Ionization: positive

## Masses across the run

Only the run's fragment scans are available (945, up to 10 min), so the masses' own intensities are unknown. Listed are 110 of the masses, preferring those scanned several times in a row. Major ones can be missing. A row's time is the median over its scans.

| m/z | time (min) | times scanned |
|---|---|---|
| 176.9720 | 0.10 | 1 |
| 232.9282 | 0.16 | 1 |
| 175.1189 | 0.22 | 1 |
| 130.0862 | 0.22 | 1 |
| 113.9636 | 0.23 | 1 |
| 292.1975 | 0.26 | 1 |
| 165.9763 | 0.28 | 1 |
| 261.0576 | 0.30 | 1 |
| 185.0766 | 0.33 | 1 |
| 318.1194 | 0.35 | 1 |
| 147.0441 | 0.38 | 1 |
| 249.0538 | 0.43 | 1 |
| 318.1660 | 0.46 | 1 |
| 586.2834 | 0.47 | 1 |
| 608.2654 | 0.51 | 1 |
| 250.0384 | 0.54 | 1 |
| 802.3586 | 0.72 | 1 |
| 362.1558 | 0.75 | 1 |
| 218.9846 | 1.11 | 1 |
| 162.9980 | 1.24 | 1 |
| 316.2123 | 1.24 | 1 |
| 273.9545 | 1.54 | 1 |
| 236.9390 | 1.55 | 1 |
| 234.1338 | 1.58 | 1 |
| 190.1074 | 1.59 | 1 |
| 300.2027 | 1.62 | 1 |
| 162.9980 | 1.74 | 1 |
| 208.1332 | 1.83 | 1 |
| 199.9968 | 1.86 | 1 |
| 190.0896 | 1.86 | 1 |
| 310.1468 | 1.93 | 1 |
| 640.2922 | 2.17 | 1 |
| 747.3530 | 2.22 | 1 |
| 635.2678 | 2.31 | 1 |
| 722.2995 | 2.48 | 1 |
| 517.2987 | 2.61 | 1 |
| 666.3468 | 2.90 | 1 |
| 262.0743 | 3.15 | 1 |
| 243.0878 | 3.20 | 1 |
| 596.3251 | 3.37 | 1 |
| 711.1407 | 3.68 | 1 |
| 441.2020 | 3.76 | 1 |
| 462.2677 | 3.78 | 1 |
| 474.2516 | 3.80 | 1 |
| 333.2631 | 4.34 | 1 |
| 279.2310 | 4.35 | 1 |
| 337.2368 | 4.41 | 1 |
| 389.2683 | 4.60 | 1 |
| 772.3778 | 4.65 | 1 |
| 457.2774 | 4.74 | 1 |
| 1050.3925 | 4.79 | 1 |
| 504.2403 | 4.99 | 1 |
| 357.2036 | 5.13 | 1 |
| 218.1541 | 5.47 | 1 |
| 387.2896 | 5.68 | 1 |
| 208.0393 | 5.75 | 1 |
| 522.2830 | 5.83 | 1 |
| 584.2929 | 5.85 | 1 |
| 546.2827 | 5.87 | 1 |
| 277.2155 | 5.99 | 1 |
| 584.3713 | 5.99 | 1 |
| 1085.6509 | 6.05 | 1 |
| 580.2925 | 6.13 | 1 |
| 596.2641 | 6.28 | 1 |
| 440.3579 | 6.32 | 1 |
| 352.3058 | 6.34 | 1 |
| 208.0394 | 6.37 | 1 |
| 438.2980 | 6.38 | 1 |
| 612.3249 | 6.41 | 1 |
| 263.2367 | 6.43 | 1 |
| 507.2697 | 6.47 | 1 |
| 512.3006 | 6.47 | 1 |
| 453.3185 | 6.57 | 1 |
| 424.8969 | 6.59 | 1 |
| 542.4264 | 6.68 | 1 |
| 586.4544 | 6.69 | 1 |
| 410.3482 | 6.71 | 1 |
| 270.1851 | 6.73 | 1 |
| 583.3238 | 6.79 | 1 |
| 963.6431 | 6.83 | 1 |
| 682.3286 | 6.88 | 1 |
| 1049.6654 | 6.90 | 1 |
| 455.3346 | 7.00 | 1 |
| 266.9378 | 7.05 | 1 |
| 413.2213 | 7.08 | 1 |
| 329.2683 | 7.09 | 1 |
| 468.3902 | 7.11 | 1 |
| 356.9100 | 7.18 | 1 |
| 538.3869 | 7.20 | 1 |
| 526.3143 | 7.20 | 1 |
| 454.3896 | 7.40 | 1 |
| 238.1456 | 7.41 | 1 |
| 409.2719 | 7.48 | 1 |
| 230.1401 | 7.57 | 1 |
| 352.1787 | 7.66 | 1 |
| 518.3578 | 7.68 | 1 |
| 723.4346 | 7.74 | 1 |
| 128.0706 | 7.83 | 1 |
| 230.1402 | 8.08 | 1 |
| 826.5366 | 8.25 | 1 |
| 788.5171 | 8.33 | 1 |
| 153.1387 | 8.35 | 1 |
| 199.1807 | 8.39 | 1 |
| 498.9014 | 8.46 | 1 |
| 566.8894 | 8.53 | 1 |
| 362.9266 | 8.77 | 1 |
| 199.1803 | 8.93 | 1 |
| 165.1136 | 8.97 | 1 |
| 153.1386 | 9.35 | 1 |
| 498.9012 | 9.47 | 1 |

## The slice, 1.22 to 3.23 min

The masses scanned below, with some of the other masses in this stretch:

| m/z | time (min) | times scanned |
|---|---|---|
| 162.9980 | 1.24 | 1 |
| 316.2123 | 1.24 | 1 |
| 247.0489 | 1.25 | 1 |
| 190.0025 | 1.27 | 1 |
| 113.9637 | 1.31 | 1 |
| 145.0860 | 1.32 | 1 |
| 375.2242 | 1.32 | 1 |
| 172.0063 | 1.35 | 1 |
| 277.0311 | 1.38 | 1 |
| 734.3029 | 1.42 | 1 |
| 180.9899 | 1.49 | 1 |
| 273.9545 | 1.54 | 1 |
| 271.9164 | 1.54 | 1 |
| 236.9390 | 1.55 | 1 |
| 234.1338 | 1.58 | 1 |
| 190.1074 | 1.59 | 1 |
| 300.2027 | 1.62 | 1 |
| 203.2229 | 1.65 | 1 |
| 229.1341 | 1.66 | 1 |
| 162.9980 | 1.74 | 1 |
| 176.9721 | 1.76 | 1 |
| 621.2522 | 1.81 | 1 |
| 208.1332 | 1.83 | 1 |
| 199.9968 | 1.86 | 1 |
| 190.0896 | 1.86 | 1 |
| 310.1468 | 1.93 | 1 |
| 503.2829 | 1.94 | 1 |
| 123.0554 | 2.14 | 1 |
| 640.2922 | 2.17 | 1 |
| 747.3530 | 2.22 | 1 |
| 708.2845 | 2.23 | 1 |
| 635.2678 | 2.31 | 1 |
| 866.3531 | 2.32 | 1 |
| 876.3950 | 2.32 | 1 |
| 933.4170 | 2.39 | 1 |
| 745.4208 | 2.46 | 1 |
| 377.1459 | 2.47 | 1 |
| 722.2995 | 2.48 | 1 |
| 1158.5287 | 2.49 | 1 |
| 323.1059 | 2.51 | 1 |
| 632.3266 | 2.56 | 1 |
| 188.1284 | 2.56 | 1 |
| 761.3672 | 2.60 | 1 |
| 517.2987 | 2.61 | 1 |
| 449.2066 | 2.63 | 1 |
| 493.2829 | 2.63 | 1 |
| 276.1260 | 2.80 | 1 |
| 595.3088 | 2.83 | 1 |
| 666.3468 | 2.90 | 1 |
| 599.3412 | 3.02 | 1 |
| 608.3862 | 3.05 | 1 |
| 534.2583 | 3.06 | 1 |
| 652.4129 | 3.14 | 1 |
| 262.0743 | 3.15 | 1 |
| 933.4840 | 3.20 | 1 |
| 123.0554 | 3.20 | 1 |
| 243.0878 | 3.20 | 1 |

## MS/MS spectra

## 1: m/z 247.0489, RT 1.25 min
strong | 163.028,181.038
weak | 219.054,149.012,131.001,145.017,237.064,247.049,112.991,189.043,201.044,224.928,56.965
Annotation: Likely metal adduct ion.

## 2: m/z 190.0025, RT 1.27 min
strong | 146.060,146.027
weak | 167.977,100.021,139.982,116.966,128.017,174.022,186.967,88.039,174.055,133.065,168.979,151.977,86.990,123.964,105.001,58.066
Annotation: Likely inorganic or metal-containing ion. A better scan would help confirm this.

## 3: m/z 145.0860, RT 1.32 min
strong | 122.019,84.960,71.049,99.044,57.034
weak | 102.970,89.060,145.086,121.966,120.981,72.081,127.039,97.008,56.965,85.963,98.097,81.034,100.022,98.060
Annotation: Ion formula probably C7H13O3+. Some main peaks are unassigned, so the spectrum may be mixed.

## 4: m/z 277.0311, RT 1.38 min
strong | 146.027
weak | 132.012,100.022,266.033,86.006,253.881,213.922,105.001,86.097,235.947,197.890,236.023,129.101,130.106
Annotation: Ion C9H13N2O4S2+, likely [M+H]+ of C9H12N2O4S2; structure open. Class: Carboxylic acids and derivatives.
Peaks:
  86.006 C3H4NS+
  100.022 C4H6NS+
  105.001 C3H5O2S+
  132.012 C4H6NO2S+
  146.027 C5H8NO2S+
Structure candidates for C9H12N2O4S2 [M+H]+, most likely first:
  O=C(O)C1CSC(CC2NC(C(=O)O)CS2)=N1 (in silico) 0.07
  O=C(O)C1CSC(N2CCC(=S)C2C(=O)O)N1 0.03
  not listed 0.90

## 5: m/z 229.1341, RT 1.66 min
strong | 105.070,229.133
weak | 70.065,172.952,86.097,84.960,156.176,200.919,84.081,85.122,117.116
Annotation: Ion formula probably C14H17N2O+.
Peaks:
  70.065 C4H8N+
  84.081 C5H10N+
  86.097 C5H12N+
  105.070 C8H9+
  229.133 C14H17N2O+ precursor

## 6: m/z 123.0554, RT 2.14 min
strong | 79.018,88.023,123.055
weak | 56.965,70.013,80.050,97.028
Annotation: Ion C6H7N2O+, likely [M+H]+ of C6H6N2O; structure open.

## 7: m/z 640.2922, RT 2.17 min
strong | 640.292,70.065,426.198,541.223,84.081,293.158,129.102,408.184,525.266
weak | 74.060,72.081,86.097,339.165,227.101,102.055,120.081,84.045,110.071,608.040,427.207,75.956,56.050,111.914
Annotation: Ion C25H43N7NaO11+, likely [M+Na]+ of C25H43N7O11; structure open. Another ion of the same compound would help confirm this.
Peaks:
  56.050 C3H6N+
  70.065 C4H8N+
  72.081 C4H10N+
  74.060 C3H8NO+
  84.045 C4H6NO+
  84.081 C5H10N+
  86.097 C5H12N+
  102.055 C4H8NO2+
  110.071 C5H8N3+
  120.081 C8H10N+
  129.102 C6H13N2O+
  541.223 C20H34N6NaO10+ loss of C5H9NO
  640.292 C25H43N7NaO11+ precursor

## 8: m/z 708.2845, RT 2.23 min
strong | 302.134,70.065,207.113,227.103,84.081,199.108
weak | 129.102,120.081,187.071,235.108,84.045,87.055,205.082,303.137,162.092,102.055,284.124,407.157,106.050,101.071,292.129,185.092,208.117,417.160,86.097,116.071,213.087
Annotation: By mass alone: 129.102 C6H13N2O+, 120.081 C8H10N+, 102.055 C4H8NO2+, 87.055 C3H7N2O+, 84.081 C5H10N+, 84.045 C4H6NO+, 70.065 C4H8N+.

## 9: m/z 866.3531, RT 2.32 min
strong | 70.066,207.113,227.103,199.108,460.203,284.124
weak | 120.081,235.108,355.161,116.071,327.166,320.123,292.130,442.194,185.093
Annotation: Ion formula probably C36H52N9O16+. Class: Polypeptides.
Peaks:
  70.066 C4H8N+
  116.071 C5H10NO2+
  120.081 C8H10N+
  199.108 C9H15N2O3+
  207.113 C11H15N2O2+
  235.108 C12H15N2O3+
  284.124 C12H18N3O5+
  320.123 C11H14N9O3+
Structure candidates for C36H51N9O16 [M+H]+, most likely first:
  CC(NC(=O)C(CO)NC(=O)CNC(=O)C(CCC(=O)O)NC(=O)C1CCCN1C(=O)C(CC(=O)O)NC(=O)CNC(=O)C(Cc1ccccc1)NC(=O)C(N)CO)C(=O)O (in silico) 0.16
  not listed 0.84

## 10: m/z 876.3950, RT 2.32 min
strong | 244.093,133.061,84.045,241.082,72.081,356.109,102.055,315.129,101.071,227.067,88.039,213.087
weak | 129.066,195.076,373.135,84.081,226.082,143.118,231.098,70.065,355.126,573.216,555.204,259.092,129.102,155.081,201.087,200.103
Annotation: Ion C35H58N9O17+, likely [M+H]+ of C35H57N9O17; structure open. Class: Polypeptides.
Peaks:
  70.065 C4H8N+
  72.081 C4H10N+
  84.045 C4H6NO+
  84.081 C5H10N+
  88.039 C3H6NO2+
  101.071 C4H9N2O+
  102.055 C4H8NO2+
  129.066 C5H9N2O2+
  129.102 C6H13N2O+
  133.061 C4H9N2O3+
  143.118 C7H15N2O+
  155.081 C7H11N2O2+
  195.076 C9H11N2O3+
  200.103 C8H14N3O3+
  201.087 C8H13N2O4+
  213.087 C9H13N2O4+
  226.082 C9H12N3O4+
  241.082 C10H13N2O5+
  244.093 C9H14N3O5+
  259.092 C10H15N2O6+
  356.109 C14H18N3O8+

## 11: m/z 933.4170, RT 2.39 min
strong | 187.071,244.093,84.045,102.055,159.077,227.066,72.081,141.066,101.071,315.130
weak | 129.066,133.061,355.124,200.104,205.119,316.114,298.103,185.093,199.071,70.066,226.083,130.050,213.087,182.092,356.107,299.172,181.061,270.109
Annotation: Ion formula probably C37H61N10O18+.
Peaks:
  70.066 C4H8N+
  72.081 C4H10N+
  84.045 C4H6NO+
  101.071 C4H9N2O+
  102.055 C4H8NO2+
  129.066 C5H9N2O2+
  130.050 C5H8NO3+
  133.061 C4H9N2O3+
  141.066 C6H9N2O2+
  159.077 C6H11N2O3+
  181.061 C8H9N2O3+
  182.092 C8H12N3O2+
  185.093 C8H13N2O3+
  187.071 C7H11N2O4+
  199.071 C8H11N2O4+
  200.104 C8H14N3O3+
  213.087 C9H13N2O4+
  227.066 C9H11N2O5+
  244.093 C9H14N3O5+
  298.103 C12H16N3O6+

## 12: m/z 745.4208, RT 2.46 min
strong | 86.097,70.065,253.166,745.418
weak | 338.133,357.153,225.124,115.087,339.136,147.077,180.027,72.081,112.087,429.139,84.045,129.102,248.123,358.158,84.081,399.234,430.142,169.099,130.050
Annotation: Ion formula probably C31H57N10O11+.
Peaks:
  70.065 C4H8N+
  72.081 C4H10N+
  84.045 C4H6NO+
  84.081 C5H10N+
  86.097 C5H12N+
  112.087 C5H10N3+
  115.087 C5H11N2O+
  129.102 C6H13N2O+
  147.077 C5H11N2O3+
  225.124 C11H17N2O3+
  338.133 C11H16N9O4+
  429.139 C19H25O11+
  745.418 C31H57N10O11+ precursor

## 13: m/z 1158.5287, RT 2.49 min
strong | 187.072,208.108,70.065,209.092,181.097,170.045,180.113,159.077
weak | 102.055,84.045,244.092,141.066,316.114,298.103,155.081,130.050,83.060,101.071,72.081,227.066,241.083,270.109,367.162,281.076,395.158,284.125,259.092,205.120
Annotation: By mass alone: 170.045 C7H8NO4+, 159.077 C6H11N2O3+, 155.081 C7H11N2O2+, 141.066 C6H9N2O2+, 130.050 C5H8NO3+, 102.055 C4H8NO2+, 101.071 C4H9N2O+, 84.045 C4H6NO+, 83.060 C4H7N2+, 72.081 C4H10N+, 70.065 C4H8N+.

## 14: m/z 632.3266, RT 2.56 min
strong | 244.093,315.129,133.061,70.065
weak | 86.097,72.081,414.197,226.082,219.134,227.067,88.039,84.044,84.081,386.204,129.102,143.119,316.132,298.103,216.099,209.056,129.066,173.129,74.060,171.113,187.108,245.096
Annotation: Ion C26H46N7O11+, likely [M+H]+ of C26H45N7O11; structure open.
Peaks:
  70.065 C4H8N+
  72.081 C4H10N+
  74.060 C3H8NO+
  84.044 C4H6NO+
  84.081 C5H10N+
  86.097 C5H12N+
  88.039 C3H6NO2+
  129.066 C5H9N2O2+
  129.102 C6H13N2O+
  133.061 C4H9N2O3+
  143.119 C7H15N2O+
  171.113 C8H15N2O2+
  173.129 C8H17N2O2+
  187.108 C8H15N2O3+
  209.056 C9H9N2O4+
  219.134 C9H19N2O4+
  226.082 C9H12N3O4+
  244.093 C9H14N3O5+
  298.103 C12H16N3O6+
  386.204 C16H28N5O6+

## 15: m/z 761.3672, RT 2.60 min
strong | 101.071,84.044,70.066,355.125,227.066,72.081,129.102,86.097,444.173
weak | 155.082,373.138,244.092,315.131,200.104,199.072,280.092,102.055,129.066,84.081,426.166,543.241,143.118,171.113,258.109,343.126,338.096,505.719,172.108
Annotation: Ion formula probably C31H53N8O14+.
Peaks:
  70.066 C4H8N+
  72.081 C4H10N+
  84.044 C4H6NO+
  84.081 C5H10N+
  86.097 C5H12N+
  101.071 C4H9N2O+
  102.055 C4H8NO2+
  129.066 C5H9N2O2+
  129.102 C6H13N2O+
  143.118 C7H15N2O+
  155.082 C7H11N2O2+
  171.113 C8H15N2O2+
  172.108 C7H14N3O2+
  199.072 C8H11N2O4+
  200.104 C8H14N3O3+
  227.066 C9H11N2O5+
  244.092 C9H14N3O5+
  373.138 C15H17N8O4+

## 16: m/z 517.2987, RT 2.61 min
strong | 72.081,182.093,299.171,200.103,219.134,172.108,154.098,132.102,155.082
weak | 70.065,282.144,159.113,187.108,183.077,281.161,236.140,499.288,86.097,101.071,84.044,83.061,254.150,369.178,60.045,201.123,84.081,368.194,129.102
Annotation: Ion C22H41N6O8+, likely [M+H]+ of C22H40N6O8; structure open. Class: Carboxylic acids and derivatives.
Peaks:
  60.045 C2H6NO+
  70.065 C4H8N+
  72.081 C4H10N+
  83.061 C4H7N2+
  84.044 C4H6NO+
  84.081 C5H10N+
  86.097 C5H12N+
  101.071 C4H9N2O+
  129.102 C6H13N2O+
  132.102 C6H14NO2+
  154.098 C7H12N3O+
  155.082 C7H11N2O2+
  159.113 C7H15N2O2+
  172.108 C7H14N3O2+
  182.093 C8H12N3O2+
  183.077 C8H11N2O3+
  187.108 C8H15N2O3+
  200.103 C8H14N3O3+
  201.123 C9H17N2O3+
  219.134 C9H19N2O4+
  236.140 C12H18N3O2+
  254.150 C12H20N3O3+
  368.194 C16H26N5O5+
  369.178 C16H25N4O6+
  499.288 C22H39N6O7+ loss of H2O
Structure candidates for C22H40N6O8 [M+H]+, most likely first:
  CC(C)CC(NC(=O)C(CO)NC(=O)C(NC(=O)C(C)NC(=O)C(N)CCC(N)=O)C(C)C)C(=O)O (in silico) 0.12
  not listed 0.88

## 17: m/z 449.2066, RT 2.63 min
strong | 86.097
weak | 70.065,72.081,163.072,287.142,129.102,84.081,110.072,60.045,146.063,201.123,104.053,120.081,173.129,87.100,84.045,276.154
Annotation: By mass alone: 110.072 C5H8N3+, 86.097 C5H12N+, 84.081 C5H10N+, 72.081 C4H10N+, 70.065 C4H8N+, 60.045 C2H6NO+. Ranked ion formulas (unconfirmed): C18H33N4O7S+, score 0.20.

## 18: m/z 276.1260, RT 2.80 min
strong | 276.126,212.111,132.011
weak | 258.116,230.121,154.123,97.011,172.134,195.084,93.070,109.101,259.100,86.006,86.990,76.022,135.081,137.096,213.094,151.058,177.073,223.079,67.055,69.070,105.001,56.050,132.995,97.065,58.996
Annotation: Tentatively 2-(7-carboxyheptyl)-1,3-thiazolidine-4-carboxylic acid, O=C(O)CCCCCCCC1NC(C(=O)O)CS1 (C12H21NO4S, [M+H]+). Class: Carboxylic acids and derivatives.
Peaks:
  56.050 C3H6N+
  58.996 C2H3S+
  67.055 C5H7+
  69.070 C5H9+
  76.022 C2H6NS+
  86.006 C3H4NS+
  86.990 C3H3OS+
  93.070 C7H9+
  97.011 C5H5S+
  97.065 C6H9O+
  105.001 C3H5O2S+
  109.101 C8H13+
  132.011 C4H6NO2S+
  132.995 C4H5O3S+
  135.081 C9H11O+
  137.096 C9H13O+
  151.058 C9H11S+
  154.123 C9H16NO+
  172.134 C9H18NO2+
  177.073 C11H13S+
  195.084 C11H15OS+
  212.111 C11H18NOS+ loss of CH2O2 + H2O
  213.094 C11H17O2S+ loss of CH5NO2
  223.079 C12H15O2S+ loss of 2 H2O + NH3
  230.121 C11H20NO2S+ loss of CH2O2
  258.116 C12H20NO3S+ loss of H2O
  259.100 C12H19O4S+ loss of NH3
  276.126 C12H22NO4S+ precursor
Structure candidates for C12H21NO4S [M+H]+, most likely first:
  2-(7-carboxyheptyl)-1,3-thiazolidine-4-carboxylic acid, O=C(O)CCCCCCCC1NC(C(=O)O)CS1 0.68
  not listed 0.32

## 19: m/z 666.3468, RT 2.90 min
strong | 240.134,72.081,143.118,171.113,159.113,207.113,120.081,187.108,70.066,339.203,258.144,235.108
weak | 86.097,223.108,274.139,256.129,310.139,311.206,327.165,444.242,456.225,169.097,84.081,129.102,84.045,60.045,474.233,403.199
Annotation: By mass alone: 171.113 C8H15N2O2+, 169.097 C8H13N2O2+, 159.113 C7H15N2O2+, 143.118 C7H15N2O+, 129.102 C6H13N2O+, 120.081 C8H10N+, 86.097 C5H12N+, 84.081 C5H10N+, 84.045 C4H6NO+, 72.081 C4H10N+, 70.066 C4H8N+, 60.045 C2H6NO+.

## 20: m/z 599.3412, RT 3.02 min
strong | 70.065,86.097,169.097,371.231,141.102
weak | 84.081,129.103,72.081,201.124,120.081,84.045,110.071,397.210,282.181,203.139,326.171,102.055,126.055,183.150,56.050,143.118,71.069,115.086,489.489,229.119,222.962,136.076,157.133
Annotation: Ion C27H47N6O9+, likely [M+H]+ of C27H46N6O9; structure open. Class: Polypeptides. A better scan would help confirm this.
Peaks:
  56.050 C3H6N+
  70.065 C4H8N+
  72.081 C4H10N+
  84.045 C4H6NO+
  84.081 C5H10N+
  86.097 C5H12N+
  102.055 C4H8NO2+
  110.071 C5H8N3+
  120.081 C8H10N+
  126.055 C6H8NO2+
  129.103 C6H13N2O+
  141.102 C7H13N2O+
  169.097 C8H13N2O2+
  201.124 C9H17N2O3+
  203.139 C9H19N2O3+
  282.181 C14H24N3O3+
  326.171 C15H24N3O5+

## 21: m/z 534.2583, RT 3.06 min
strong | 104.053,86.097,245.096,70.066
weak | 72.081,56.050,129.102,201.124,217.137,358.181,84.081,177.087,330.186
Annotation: By mass alone: 129.102 C6H13N2O+, 86.097 C5H12N+, 84.081 C5H10N+, 72.081 C4H10N+, 70.066 C4H8N+, 56.050 C3H6N+.

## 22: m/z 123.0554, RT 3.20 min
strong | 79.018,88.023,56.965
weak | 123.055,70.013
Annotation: Ion C6H7N2O+, likely [M+H]+ of C6H6N2O; structure open.

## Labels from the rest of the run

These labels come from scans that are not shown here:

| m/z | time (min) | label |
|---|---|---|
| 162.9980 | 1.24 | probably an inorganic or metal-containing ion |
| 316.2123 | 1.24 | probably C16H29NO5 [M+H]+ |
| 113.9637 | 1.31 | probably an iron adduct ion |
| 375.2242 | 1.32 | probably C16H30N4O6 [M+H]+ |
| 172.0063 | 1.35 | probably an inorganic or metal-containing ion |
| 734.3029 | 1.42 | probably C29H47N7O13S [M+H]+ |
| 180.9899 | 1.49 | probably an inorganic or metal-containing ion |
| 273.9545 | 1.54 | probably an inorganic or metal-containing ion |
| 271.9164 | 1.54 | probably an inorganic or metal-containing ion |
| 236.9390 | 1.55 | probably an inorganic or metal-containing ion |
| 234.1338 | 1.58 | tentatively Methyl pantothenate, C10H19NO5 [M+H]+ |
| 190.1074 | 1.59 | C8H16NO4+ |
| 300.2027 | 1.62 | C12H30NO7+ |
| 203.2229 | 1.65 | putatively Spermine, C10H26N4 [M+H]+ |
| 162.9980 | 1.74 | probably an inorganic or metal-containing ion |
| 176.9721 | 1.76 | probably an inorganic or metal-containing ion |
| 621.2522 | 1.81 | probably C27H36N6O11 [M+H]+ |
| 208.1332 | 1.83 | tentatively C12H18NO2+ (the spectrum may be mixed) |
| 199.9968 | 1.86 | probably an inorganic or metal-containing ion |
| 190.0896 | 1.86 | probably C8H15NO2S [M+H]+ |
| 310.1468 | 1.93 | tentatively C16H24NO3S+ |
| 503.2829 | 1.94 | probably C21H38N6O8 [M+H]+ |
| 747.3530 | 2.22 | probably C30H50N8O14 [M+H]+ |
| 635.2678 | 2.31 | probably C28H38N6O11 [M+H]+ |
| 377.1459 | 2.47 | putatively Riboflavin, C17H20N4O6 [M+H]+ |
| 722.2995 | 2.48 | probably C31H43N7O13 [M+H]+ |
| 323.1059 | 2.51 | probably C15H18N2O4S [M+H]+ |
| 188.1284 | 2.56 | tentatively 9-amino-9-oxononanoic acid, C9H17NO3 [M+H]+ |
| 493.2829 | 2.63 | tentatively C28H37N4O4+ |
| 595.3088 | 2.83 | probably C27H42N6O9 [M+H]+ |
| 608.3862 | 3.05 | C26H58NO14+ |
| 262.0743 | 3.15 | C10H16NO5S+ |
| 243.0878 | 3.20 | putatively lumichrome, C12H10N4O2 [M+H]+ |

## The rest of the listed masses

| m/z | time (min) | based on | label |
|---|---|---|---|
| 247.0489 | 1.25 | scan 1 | probably a metal adduct ion |
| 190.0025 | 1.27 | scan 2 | probably an inorganic or metal-containing ion |
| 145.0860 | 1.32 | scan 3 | tentatively C7H13O3+ (the spectrum may be mixed) |
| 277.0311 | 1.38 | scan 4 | probably C9H12N2O4S2 [M+H]+ |
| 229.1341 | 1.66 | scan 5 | tentatively C14H17N2O+ |
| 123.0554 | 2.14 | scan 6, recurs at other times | probably C6H6N2O [M+H]+ (perhaps background, or a peak's tail) |
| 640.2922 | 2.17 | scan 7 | probably C25H43N7O11 [M+Na]+ |
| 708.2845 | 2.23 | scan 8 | unassigned |
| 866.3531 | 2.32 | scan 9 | tentatively C36H52N9O16+ |
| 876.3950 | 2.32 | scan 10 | probably C35H57N9O17 [M+H]+ |
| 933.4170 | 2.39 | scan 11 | tentatively C37H61N10O18+ |
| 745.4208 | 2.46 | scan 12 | tentatively C31H57N10O11+ |
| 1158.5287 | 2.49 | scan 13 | unassigned |
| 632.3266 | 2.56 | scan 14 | probably C26H45N7O11 [M+H]+ |
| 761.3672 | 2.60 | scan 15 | tentatively C31H53N8O14+ |
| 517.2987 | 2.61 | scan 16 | probably C22H40N6O8 [M+H]+ |
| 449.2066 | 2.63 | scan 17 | unassigned |
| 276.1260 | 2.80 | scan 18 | tentatively 2-(7-carboxyheptyl)-1,3-thiazolidine-4-carboxylic acid, C12H21NO4S [M+H]+ |
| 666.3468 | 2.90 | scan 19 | unassigned |
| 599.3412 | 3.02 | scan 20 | probably C27H46N6O9 [M+H]+ |
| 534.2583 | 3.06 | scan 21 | unassigned |
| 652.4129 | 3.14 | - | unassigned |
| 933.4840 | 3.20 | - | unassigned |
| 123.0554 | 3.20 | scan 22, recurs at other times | probably C6H6N2O [M+H]+ (perhaps background, or a peak's tail) |